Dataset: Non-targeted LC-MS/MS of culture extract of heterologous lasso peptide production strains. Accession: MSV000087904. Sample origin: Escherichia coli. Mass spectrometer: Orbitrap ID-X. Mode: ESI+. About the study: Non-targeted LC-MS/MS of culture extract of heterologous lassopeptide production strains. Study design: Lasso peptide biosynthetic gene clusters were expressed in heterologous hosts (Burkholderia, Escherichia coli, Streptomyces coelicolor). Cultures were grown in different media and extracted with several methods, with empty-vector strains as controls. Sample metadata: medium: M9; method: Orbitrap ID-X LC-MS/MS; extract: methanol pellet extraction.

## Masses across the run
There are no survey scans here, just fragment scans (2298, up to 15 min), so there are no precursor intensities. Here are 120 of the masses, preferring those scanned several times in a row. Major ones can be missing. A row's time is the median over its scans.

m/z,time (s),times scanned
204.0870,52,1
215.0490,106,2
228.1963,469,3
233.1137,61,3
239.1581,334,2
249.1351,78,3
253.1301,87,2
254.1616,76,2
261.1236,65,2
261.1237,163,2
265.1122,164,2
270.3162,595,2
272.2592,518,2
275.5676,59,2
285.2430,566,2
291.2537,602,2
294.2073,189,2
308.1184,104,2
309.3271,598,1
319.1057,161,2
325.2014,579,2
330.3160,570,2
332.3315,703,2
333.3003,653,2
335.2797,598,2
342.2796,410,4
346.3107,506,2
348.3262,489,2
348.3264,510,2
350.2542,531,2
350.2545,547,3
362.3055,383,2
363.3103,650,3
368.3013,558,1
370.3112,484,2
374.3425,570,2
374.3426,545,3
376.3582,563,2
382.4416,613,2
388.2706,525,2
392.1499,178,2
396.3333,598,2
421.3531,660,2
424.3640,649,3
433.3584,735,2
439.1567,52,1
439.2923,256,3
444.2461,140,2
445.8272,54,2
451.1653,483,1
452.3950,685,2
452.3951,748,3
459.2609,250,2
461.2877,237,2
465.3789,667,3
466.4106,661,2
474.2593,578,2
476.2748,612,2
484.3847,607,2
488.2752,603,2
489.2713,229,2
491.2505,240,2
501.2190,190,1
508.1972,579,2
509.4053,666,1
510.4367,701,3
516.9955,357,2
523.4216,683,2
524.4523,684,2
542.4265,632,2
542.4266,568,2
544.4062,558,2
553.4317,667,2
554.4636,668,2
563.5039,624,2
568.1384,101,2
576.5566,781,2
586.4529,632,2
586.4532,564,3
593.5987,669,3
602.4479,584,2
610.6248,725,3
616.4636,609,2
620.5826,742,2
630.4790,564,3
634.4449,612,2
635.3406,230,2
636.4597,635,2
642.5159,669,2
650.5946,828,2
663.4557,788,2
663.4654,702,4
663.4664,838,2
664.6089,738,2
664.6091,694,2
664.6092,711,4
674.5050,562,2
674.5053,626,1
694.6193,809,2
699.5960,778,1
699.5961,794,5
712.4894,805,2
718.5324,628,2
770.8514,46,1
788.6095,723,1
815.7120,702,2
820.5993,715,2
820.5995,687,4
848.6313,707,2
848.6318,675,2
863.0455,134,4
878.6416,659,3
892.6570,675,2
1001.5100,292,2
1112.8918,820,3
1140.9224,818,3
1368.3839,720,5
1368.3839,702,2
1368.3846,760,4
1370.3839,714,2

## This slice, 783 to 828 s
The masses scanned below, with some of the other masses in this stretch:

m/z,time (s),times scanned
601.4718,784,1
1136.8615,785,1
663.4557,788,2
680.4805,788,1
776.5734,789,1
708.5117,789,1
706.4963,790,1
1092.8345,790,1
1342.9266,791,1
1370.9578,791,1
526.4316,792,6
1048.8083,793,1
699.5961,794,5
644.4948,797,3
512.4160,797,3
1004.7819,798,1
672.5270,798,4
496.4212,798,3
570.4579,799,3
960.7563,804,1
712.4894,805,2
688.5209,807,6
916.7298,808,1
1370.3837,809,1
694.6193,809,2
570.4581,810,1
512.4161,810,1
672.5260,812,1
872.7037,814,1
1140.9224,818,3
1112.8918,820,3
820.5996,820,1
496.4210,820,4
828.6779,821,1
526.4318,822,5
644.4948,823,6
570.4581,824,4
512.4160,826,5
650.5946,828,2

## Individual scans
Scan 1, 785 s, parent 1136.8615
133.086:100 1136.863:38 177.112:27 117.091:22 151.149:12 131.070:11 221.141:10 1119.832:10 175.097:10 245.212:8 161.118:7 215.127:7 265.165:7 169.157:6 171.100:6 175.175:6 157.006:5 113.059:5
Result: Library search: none. Formula: undetermined. Small ions: 161.118 C8H17O3+, 151.149 C11H19+, 133.086 C6H13O3+, 131.070 C6H11O3+, 117.091 C6H13O2+. Commonly read as 133.086 (polyethylene glycol unit), though other structures fit.

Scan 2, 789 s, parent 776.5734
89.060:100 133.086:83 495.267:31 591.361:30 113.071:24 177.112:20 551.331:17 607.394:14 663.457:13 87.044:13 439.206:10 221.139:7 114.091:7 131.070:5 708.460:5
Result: Best ion formula, uncertain: C38H82NO14+.
Possible structures for C38H78O14 [M+NH4]+ (probability): CCCCCCCCCCCCOCCOCCOCCOCCOCCOCCOCCOCCOCCOCCOCCOCCOCCO (44%); other (56%)
Peak formulas, by exact mass: m/z 221.139 C10H21O5+; m/z 177.112 C8H17O4+; m/z 133.086 C6H13O3+; m/z 131.070 C6H11O3+; m/z 89.060 C4H9O2+; m/z 87.044 C4H7O2+

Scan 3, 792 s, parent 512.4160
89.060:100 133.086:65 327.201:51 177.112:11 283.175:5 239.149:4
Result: Likely formula C26H54O8 ([M+NH4]+, ion C26H58NO8+).
Peak formulas, by exact mass: m/z 327.201 C14H31O8+; m/z 283.175 C12H27O7+; m/z 239.149 C10H23O6+; m/z 177.112 C8H17O4+; m/z 133.086 C6H13O3+; m/z 89.060 C4H9O2+

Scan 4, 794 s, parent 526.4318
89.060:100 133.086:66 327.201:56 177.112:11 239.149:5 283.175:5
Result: Likely formula C27H56O8 ([M+NH4]+, ion C27H60NO8+). Likely class: Organooxygen compounds.
Possible structures for C27H56O8 [M+NH4]+ (probability): CCCCCCCCCCCCCOCCOCCOCCOCCOCCOCCOCCO (19%); CCCCCCCCCCCC(C)OCCOCCOCCOCCOCCOCCOCCO (in silico) (10%); other (71%)
Peak formulas, by exact mass: m/z 327.201 C14H31O8+; m/z 283.175 C12H27O7+; m/z 239.149 C10H23O6+

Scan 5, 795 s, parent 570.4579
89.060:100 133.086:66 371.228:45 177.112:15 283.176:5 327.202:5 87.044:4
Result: Likely formula C29H60O9 ([M+NH4]+, ion C29H64NO9+).
Possible structures for C29H60O9 [M+NH4]+ (probability): CCCCCCCCCCCC(C)OCCOCCOCCOCCOCCOCCOCCOCCO (26%); CCCCCCCCCCCCCOCCOCCOCCOCCOCCOCCOCCOCCO (14%); CCCCCCCCCCC(CC)OCCOCCOCCOCCOCCOCCOCCOCCO (in silico) (4%); CCCCCCC(CCCCCC)OCCOCCOCCOCCOCCOCCOCCOCCO (in silico) (3%); other (53%)
Peak formulas, by exact mass: m/z 371.228 C16H35O9+; m/z 327.202 C14H31O8+; m/z 283.176 C12H27O7+; m/z 177.112 C8H17O4+; m/z 133.086 C6H13O3+; m/z 89.060 C4H9O2+; m/z 87.044 C4H7O2+

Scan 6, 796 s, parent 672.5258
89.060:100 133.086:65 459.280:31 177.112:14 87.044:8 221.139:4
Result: Likely formula C34H70O11 ([M+NH4]+, ion C34H74NO11+). Likely class: Organooxygen compounds.
Possible structures for C34H70O11 [M+NH4]+ (probability): CCCCCCCCCCCCCCOCCOCCOCCOCCOCCOCCOCCOCCOCCOCCO (28%); CCCCCCCCCCCCC(C)OCCOCCOCCOCCOCCOCCOCCOCCOCCOCCO (in silico) (5%); other (67%)
Peak formulas, by exact mass: m/z 459.280 C20H43O11+; m/z 221.139 C10H21O5+; m/z 177.112 C8H17O4+; m/z 133.086 C6H13O3+; m/z 89.060 C4H9O2+; m/z 87.044 C4H7O2+

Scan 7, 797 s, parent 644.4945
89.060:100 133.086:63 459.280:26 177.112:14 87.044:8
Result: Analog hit: Polidocanol | CCCCCCCCCCCCOCCOCCOCCOCCOCCOCCOCCOCCOCCO | [M+NH4]+ | delta +44.0262 | +C2H4O. That gives C32H66O11 ([M+NH4]+). Treat the relationship as a lead only.
Peak formulas, by exact mass: m/z 459.280 C20H43O11+; m/z 177.112 C8H17O4+; m/z 133.086 C6H13O3+; m/z 89.060 C4H9O2+; m/z 87.044 C4H7O2+

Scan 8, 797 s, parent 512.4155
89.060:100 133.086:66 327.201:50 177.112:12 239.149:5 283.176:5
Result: Likely formula C26H54O8 ([M+NH4]+, ion C26H58NO8+).
Peak formulas, by exact mass: m/z 327.201 C14H31O8+; m/z 283.176 C12H27O7+; m/z 239.149 C10H23O6+; m/z 177.112 C8H17O4+; m/z 133.086 C6H13O3+; m/z 89.060 C4H9O2+

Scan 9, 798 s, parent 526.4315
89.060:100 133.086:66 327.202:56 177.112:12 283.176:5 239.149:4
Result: Likely formula C27H56O8 ([M+NH4]+, ion C27H60NO8+). Likely class: Organooxygen compounds.
Possible structures for C27H56O8 [M+NH4]+ (probability): CCCCCCCCCCCCCOCCOCCOCCOCCOCCOCCOCCO (19%); CCCCCCCCCCCC(C)OCCOCCOCCOCCOCCOCCOCCO (in silico) (10%); other (71%)
Peak formulas, by exact mass: m/z 327.202 C14H31O8+; m/z 283.176 C12H27O7+; m/z 239.149 C10H23O6+

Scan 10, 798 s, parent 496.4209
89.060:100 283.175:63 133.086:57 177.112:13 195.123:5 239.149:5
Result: Likely formula C26H54O7 ([M+NH4]+, ion C26H58NO7+).
Peak formulas, by exact mass: m/z 283.175 C12H27O7+; m/z 239.149 C10H23O6+; m/z 195.123 C8H19O5+

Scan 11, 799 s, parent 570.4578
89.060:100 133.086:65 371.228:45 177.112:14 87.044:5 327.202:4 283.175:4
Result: Likely formula C29H60O9 ([M+NH4]+, ion C29H64NO9+). Likely class: Organooxygen compounds.
Possible structures for C29H60O9 [M+NH4]+ (probability): CCCCCCCCCCCC(C)OCCOCCOCCOCCOCCOCCOCCOCCO (26%); CCCCCCCCCCCCCOCCOCCOCCOCCOCCOCCOCCOCCO (14%); CCCCCCCCCCC(CC)OCCOCCOCCOCCOCCOCCOCCOCCO (in silico) (4%); CCCCCCC(CCCCCC)OCCOCCOCCOCCOCCOCCOCCOCCO (in silico) (3%); other (53%)
Peak formulas, by exact mass: m/z 371.228 C16H35O9+; m/z 327.202 C14H31O8+; m/z 283.175 C12H27O7+; m/z 177.112 C8H17O4+; m/z 133.086 C6H13O3+; m/z 89.060 C4H9O2+; m/z 87.044 C4H7O2+

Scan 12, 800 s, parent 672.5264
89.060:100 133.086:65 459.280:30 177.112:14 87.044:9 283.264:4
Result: Likely formula C34H70O11 ([M+NH4]+, ion C34H74NO11+). Likely class: Organooxygen compounds.
Possible structures for C34H70O11 [M+NH4]+ (probability): CCCCCCCCCCCCCCOCCOCCOCCOCCOCCOCCOCCOCCOCCOCCO (28%); CCCCCCCCCCCCC(C)OCCOCCOCCOCCOCCOCCOCCOCCOCCOCCO (in silico) (5%); other (67%)
Peak formulas, by exact mass: m/z 459.280 C20H43O11+; m/z 283.264 C18H35O2+; m/z 177.112 C8H17O4+; m/z 133.086 C6H13O3+; m/z 89.060 C4H9O2+; m/z 87.044 C4H7O2+

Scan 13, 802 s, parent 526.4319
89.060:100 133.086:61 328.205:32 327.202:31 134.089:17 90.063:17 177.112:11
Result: Likely formula C27H56O8 ([M+NH4]+, ion C27H60NO8+).
Possible structures for C27H56O8 [M+NH4]+ (probability): CCCCCCCCCCCCCOCCOCCOCCOCCOCCOCCOCCO (18%); CCCCCCCCCCCC(C)OCCOCCOCCOCCOCCOCCOCCO (in silico) (6%); other (76%)
Peak formulas, by exact mass: m/z 327.202 C14H31O8+

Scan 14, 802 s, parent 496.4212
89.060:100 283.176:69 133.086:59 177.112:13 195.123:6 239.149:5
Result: Likely formula C26H54O7 ([M+NH4]+, ion C26H58NO7+).
Peak formulas, by exact mass: m/z 283.176 C12H27O7+; m/z 239.149 C10H23O6+; m/z 195.123 C8H19O5+

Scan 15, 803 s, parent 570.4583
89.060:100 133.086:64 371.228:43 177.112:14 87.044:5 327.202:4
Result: Likely formula C29H60O9 ([M+NH4]+, ion C29H64NO9+).
Possible structures for C29H60O9 [M+NH4]+ (probability): CCCCCCCCCCCC(C)OCCOCCOCCOCCOCCOCCOCCOCCO (26%); CCCCCCCCCCCCCOCCOCCOCCOCCOCCOCCOCCOCCO (14%); CCCCCCCCCCC(CC)OCCOCCOCCOCCOCCOCCOCCOCCO (in silico) (4%); CCCCCCC(CCCCCC)OCCOCCOCCOCCOCCOCCOCCOCCO (in silico) (3%); other (53%)
Peak formulas, by exact mass: m/z 371.228 C16H35O9+; m/z 327.202 C14H31O8+; m/z 177.112 C8H17O4+; m/z 133.086 C6H13O3+; m/z 89.060 C4H9O2+; m/z 87.044 C4H7O2+

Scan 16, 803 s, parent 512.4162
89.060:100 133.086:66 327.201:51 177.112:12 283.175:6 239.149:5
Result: Likely formula C26H54O8 ([M+NH4]+, ion C26H58NO8+). Likely class: Organooxygen compounds.
Peak formulas, by exact mass: m/z 327.201 C14H31O8+; m/z 283.175 C12H27O7+; m/z 239.149 C10H23O6+; m/z 177.112 C8H17O4+; m/z 133.086 C6H13O3+; m/z 89.060 C4H9O2+

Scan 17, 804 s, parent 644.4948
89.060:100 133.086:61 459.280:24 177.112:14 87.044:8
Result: Level 3: related to the [M+NH4]+ ion of Polidocanol, CCCCCCCCCCCCOCCOCCOCCOCCOCCOCCOCCOCCOCCO, with +C2H4O (+44.0262 Da). Likely C32H66O11, observed as [M+NH4]+. The scaffold is a hypothesis.
Peak formulas, by exact mass: m/z 459.280 C20H43O11+; m/z 177.112 C8H17O4+; m/z 133.086 C6H13O3+; m/z 89.060 C4H9O2+; m/z 87.044 C4H7O2+

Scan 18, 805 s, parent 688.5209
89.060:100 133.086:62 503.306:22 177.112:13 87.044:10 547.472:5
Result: Level 3: related to the [M+NH4]+ ion of Polidocanol, CCCCCCCCCCCCOCCOCCOCCOCCOCCOCCOCCOCCOCCO, with +C4H8O2 (+88.0524 Da). Formula C34H70O12, [M+NH4]+. The scaffold is a hypothesis.
Peak formulas, by exact mass: m/z 503.306 C22H47O12+; m/z 177.112 C8H17O4+; m/z 133.086 C6H13O3+; m/z 89.060 C4H9O2+; m/z 87.044 C4H7O2+

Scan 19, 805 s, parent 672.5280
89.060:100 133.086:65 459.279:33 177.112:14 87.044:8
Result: Likely formula C34H70O11 ([M+NH4]+, ion C34H74NO11+).
Possible structures for C34H70O11 [M+NH4]+ (probability): CCCCCCCCCCCCCCOCCOCCOCCOCCOCCOCCOCCOCCOCCOCCO (28%); CCCCCCCCCCCCC(C)OCCOCCOCCOCCOCCOCCOCCOCCOCCOCCO (in silico) (5%); other (67%)
Peak formulas, by exact mass: m/z 459.279 C20H43O11+; m/z 177.112 C8H17O4+; m/z 133.086 C6H13O3+; m/z 89.060 C4H9O2+; m/z 87.044 C4H7O2+

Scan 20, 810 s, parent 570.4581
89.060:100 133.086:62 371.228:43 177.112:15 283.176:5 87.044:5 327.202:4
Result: Likely formula C29H60O9 ([M+NH4]+, ion C29H64NO9+).
Possible structures for C29H60O9 [M+NH4]+ (probability): CCCCCCCCCCCC(C)OCCOCCOCCOCCOCCOCCOCCOCCO (26%); CCCCCCCCCCCCCOCCOCCOCCOCCOCCOCCOCCOCCO (14%); CCCCCCCCCCC(CC)OCCOCCOCCOCCOCCOCCOCCOCCO (in silico) (4%); CCCCCCC(CCCCCC)OCCOCCOCCOCCOCCOCCOCCOCCO (in silico) (3%); other (53%)
Peak formulas, by exact mass: m/z 371.228 C16H35O9+; m/z 327.202 C14H31O8+; m/z 283.176 C12H27O7+; m/z 177.112 C8H17O4+; m/z 133.086 C6H13O3+; m/z 89.060 C4H9O2+; m/z 87.044 C4H7O2+

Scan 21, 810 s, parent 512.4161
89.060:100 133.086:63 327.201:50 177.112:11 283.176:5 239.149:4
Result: Likely formula C26H54O8 ([M+NH4]+, ion C26H58NO8+). Likely class: Organooxygen compounds.
Peak formulas, by exact mass: m/z 327.201 C14H31O8+; m/z 283.176 C12H27O7+; m/z 239.149 C10H23O6+; m/z 177.112 C8H17O4+; m/z 133.086 C6H13O3+; m/z 89.060 C4H9O2+

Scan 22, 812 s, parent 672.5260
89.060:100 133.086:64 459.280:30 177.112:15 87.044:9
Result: Likely formula C34H70O11 ([M+NH4]+, ion C34H74NO11+).
Possible structures for C34H70O11 [M+NH4]+ (probability): CCCCCCCCCCCCCCOCCOCCOCCOCCOCCOCCOCCOCCOCCOCCO (28%); CCCCCCCCCCCCC(C)OCCOCCOCCOCCOCCOCCOCCOCCOCCOCCO (in silico) (5%); other (67%)
Peak formulas, by exact mass: m/z 459.280 C20H43O11+; m/z 177.112 C8H17O4+; m/z 133.086 C6H13O3+; m/z 89.060 C4H9O2+; m/z 87.044 C4H7O2+

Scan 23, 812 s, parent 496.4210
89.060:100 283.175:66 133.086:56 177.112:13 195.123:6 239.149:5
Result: Likely formula C26H54O7 ([M+NH4]+, ion C26H58NO7+). Likely class: Organooxygen compounds.
Peak formulas, by exact mass: m/z 283.175 C12H27O7+; m/z 239.149 C10H23O6+; m/z 195.123 C8H19O5+

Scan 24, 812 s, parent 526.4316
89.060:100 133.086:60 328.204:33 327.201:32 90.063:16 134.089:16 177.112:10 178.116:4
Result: Likely formula C27H56O8 ([M+NH4]+, ion C27H60NO8+).
Possible structures for C27H56O8 [M+NH4]+ (probability): CCCCCCCCCCCCCOCCOCCOCCOCCOCCOCCOCCO (18%); CCCCCCCCCCCC(C)OCCOCCOCCOCCOCCOCCOCCO (in silico) (6%); other (76%)
Peak formulas, by exact mass: m/z 327.201 C14H31O8+

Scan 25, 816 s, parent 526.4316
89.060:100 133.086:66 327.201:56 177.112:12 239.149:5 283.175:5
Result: Likely formula C27H56O8 ([M+NH4]+, ion C27H60NO8+). Likely class: Organooxygen compounds.
Possible structures for C27H56O8 [M+NH4]+ (probability): CCCCCCCCCCCCCOCCOCCOCCOCCOCCOCCOCCO (19%); CCCCCCCCCCCC(C)OCCOCCOCCOCCOCCOCCOCCO (in silico) (10%); other (71%)
Peak formulas, by exact mass: m/z 327.201 C14H31O8+; m/z 283.175 C12H27O7+; m/z 239.149 C10H23O6+

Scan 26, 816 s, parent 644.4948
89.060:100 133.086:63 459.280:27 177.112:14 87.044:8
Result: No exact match. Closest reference: Polidocanol, CCCCCCCCCCCCOCCOCCOCCOCCOCCOCCOCCOCCOCCO ([M+NH4]+ 600.4681), shifted by +44.0262 (+C2H4O). Likely C32H66O11, observed as [M+NH4]+. The scaffold is a hypothesis.
Peak formulas, by exact mass: m/z 459.280 C20H43O11+; m/z 177.112 C8H17O4+; m/z 133.086 C6H13O3+; m/z 89.060 C4H9O2+; m/z 87.044 C4H7O2+

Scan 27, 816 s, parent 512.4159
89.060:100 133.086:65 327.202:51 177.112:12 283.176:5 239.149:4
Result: Likely formula C26H54O8 ([M+NH4]+, ion C26H58NO8+).
Peak formulas, by exact mass: m/z 327.202 C14H31O8+; m/z 283.176 C12H27O7+; m/z 239.149 C10H23O6+; m/z 177.112 C8H17O4+; m/z 133.086 C6H13O3+; m/z 89.060 C4H9O2+

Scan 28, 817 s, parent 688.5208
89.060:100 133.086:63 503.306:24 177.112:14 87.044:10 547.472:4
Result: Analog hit: Polidocanol | CCCCCCCCCCCCOCCOCCOCCOCCOCCOCCOCCOCCOCCO | [M+NH4]+ | delta +88.0524 | +C4H8O2. So [M+NH4]+ of C34H70O12. The scaffold is a hypothesis.
Peak formulas, by exact mass: m/z 503.306 C22H47O12+; m/z 177.112 C8H17O4+; m/z 133.086 C6H13O3+; m/z 89.060 C4H9O2+; m/z 87.044 C4H7O2+

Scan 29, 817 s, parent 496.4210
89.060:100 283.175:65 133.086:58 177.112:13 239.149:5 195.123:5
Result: Likely formula C26H54O7 ([M+NH4]+, ion C26H58NO7+).
Peak formulas, by exact mass: m/z 283.175 C12H27O7+; m/z 239.149 C10H23O6+; m/z 195.123 C8H19O5+

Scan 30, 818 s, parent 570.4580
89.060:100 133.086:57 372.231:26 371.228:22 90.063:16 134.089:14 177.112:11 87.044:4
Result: Likely formula C29H60O9 ([M+NH4]+, ion C29H64NO9+).
Possible structures for C29H60O9 [M+NH4]+ (probability): CCCCCCCCCCCC(C)OCCOCCOCCOCCOCCOCCOCCOCCO (26%); CCCCCCCCCCCCCOCCOCCOCCOCCOCCOCCOCCOCCO (14%); CCCCCCCCCCC(CC)OCCOCCOCCOCCOCCOCCOCCOCCO (in silico) (4%); CCCCCCC(CCCCCC)OCCOCCOCCOCCOCCOCCOCCOCCO (in silico) (3%); other (53%)
Peak formulas, by exact mass: m/z 371.228 C16H35O9+; m/z 177.112 C8H17O4+; m/z 133.086 C6H13O3+; m/z 89.060 C4H9O2+; m/z 87.044 C4H7O2+

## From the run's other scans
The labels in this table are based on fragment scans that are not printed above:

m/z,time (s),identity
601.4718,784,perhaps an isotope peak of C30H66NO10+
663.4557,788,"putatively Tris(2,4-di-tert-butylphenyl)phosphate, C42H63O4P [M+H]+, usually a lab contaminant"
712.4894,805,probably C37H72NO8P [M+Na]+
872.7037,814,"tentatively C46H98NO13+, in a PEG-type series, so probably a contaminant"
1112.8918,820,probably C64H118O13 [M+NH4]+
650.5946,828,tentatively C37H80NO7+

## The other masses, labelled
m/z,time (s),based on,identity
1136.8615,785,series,"likely an ethoxylated polymer, in a series with steps of C2H4O"
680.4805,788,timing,"probably [M+NH4]+ of the molecule that gives 663.4557 (putatively Tris(2,4-di-tert-butylphenyl)phosphate), usually a lab contaminant"
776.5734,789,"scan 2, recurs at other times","tentatively C38H82NO14+ (perhaps background, or a peak's tail)"
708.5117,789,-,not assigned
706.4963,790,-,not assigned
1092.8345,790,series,"likely an ethoxylated polymer, in a series with steps of C2H4O"
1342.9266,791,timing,"probably [2M+NH4]+ of the molecule that gives 663.4557 (putatively Tris(2,4-di-tert-butylphenyl)phosphate), usually a lab contaminant"
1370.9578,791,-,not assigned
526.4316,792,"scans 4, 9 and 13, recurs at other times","probably C27H56O8 [M+NH4]+ (perhaps background, or a peak's tail)"
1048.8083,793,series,"likely an ethoxylated polymer, in a series with steps of C2H4O"
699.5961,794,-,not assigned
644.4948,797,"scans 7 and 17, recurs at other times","probably C32H66O11 [M+NH4]+ (perhaps background, or a peak's tail)"
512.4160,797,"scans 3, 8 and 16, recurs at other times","probably C26H54O8 [M+NH4]+ (perhaps background, or a peak's tail)"
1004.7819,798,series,"likely an ethoxylated polymer, in a series with steps of C2H4O"
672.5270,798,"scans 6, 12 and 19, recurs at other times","probably C34H70O11 [M+NH4]+ (perhaps background, or a peak's tail)"
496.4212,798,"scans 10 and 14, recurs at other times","probably C26H54O7 [M+NH4]+ (perhaps background, or a peak's tail)"
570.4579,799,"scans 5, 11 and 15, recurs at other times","probably C29H60O9 [M+NH4]+ (perhaps background, or a peak's tail)"
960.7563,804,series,"likely an ethoxylated polymer, in a series with steps of C2H4O"
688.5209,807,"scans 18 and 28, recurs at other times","probably C34H70O12 [M+NH4]+ (perhaps background, or a peak's tail)"
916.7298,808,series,"likely an ethoxylated polymer, in a series with steps of C2H4O"
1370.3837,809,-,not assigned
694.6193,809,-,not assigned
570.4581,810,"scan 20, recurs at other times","probably C29H60O9 [M+NH4]+ (perhaps background, or a peak's tail)"
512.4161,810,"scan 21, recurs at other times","probably C26H54O8 [M+NH4]+ (perhaps background, or a peak's tail)"
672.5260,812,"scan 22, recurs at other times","probably C34H70O11 [M+NH4]+ (perhaps background, or a peak's tail)"
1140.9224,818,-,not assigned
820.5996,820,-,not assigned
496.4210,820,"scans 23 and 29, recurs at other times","probably C26H54O7 [M+NH4]+ (perhaps background, or a peak's tail)"
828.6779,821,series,"likely an ethoxylated polymer, in a series with steps of C2H4O"
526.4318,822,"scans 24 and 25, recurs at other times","probably C27H56O8 [M+NH4]+ (perhaps background, or a peak's tail)"
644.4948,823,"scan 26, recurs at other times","probably C32H66O11 [M+NH4]+ (perhaps background, or a peak's tail)"
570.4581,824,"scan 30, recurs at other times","probably C29H60O9 [M+NH4]+ (perhaps background, or a peak's tail)"
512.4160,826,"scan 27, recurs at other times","probably C26H54O8 [M+NH4]+ (perhaps background, or a peak's tail)"

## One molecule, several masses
- At 788 s, 3 masses probably come from one molecule, putatively Tris(2,4-di-tert-butylphenyl)phosphate (C42H63O4P), usually a lab contaminant: 663.4557 [M+H]+, 680.4805 [M+NH4]+ and 1342.9266 [2M+NH4]+.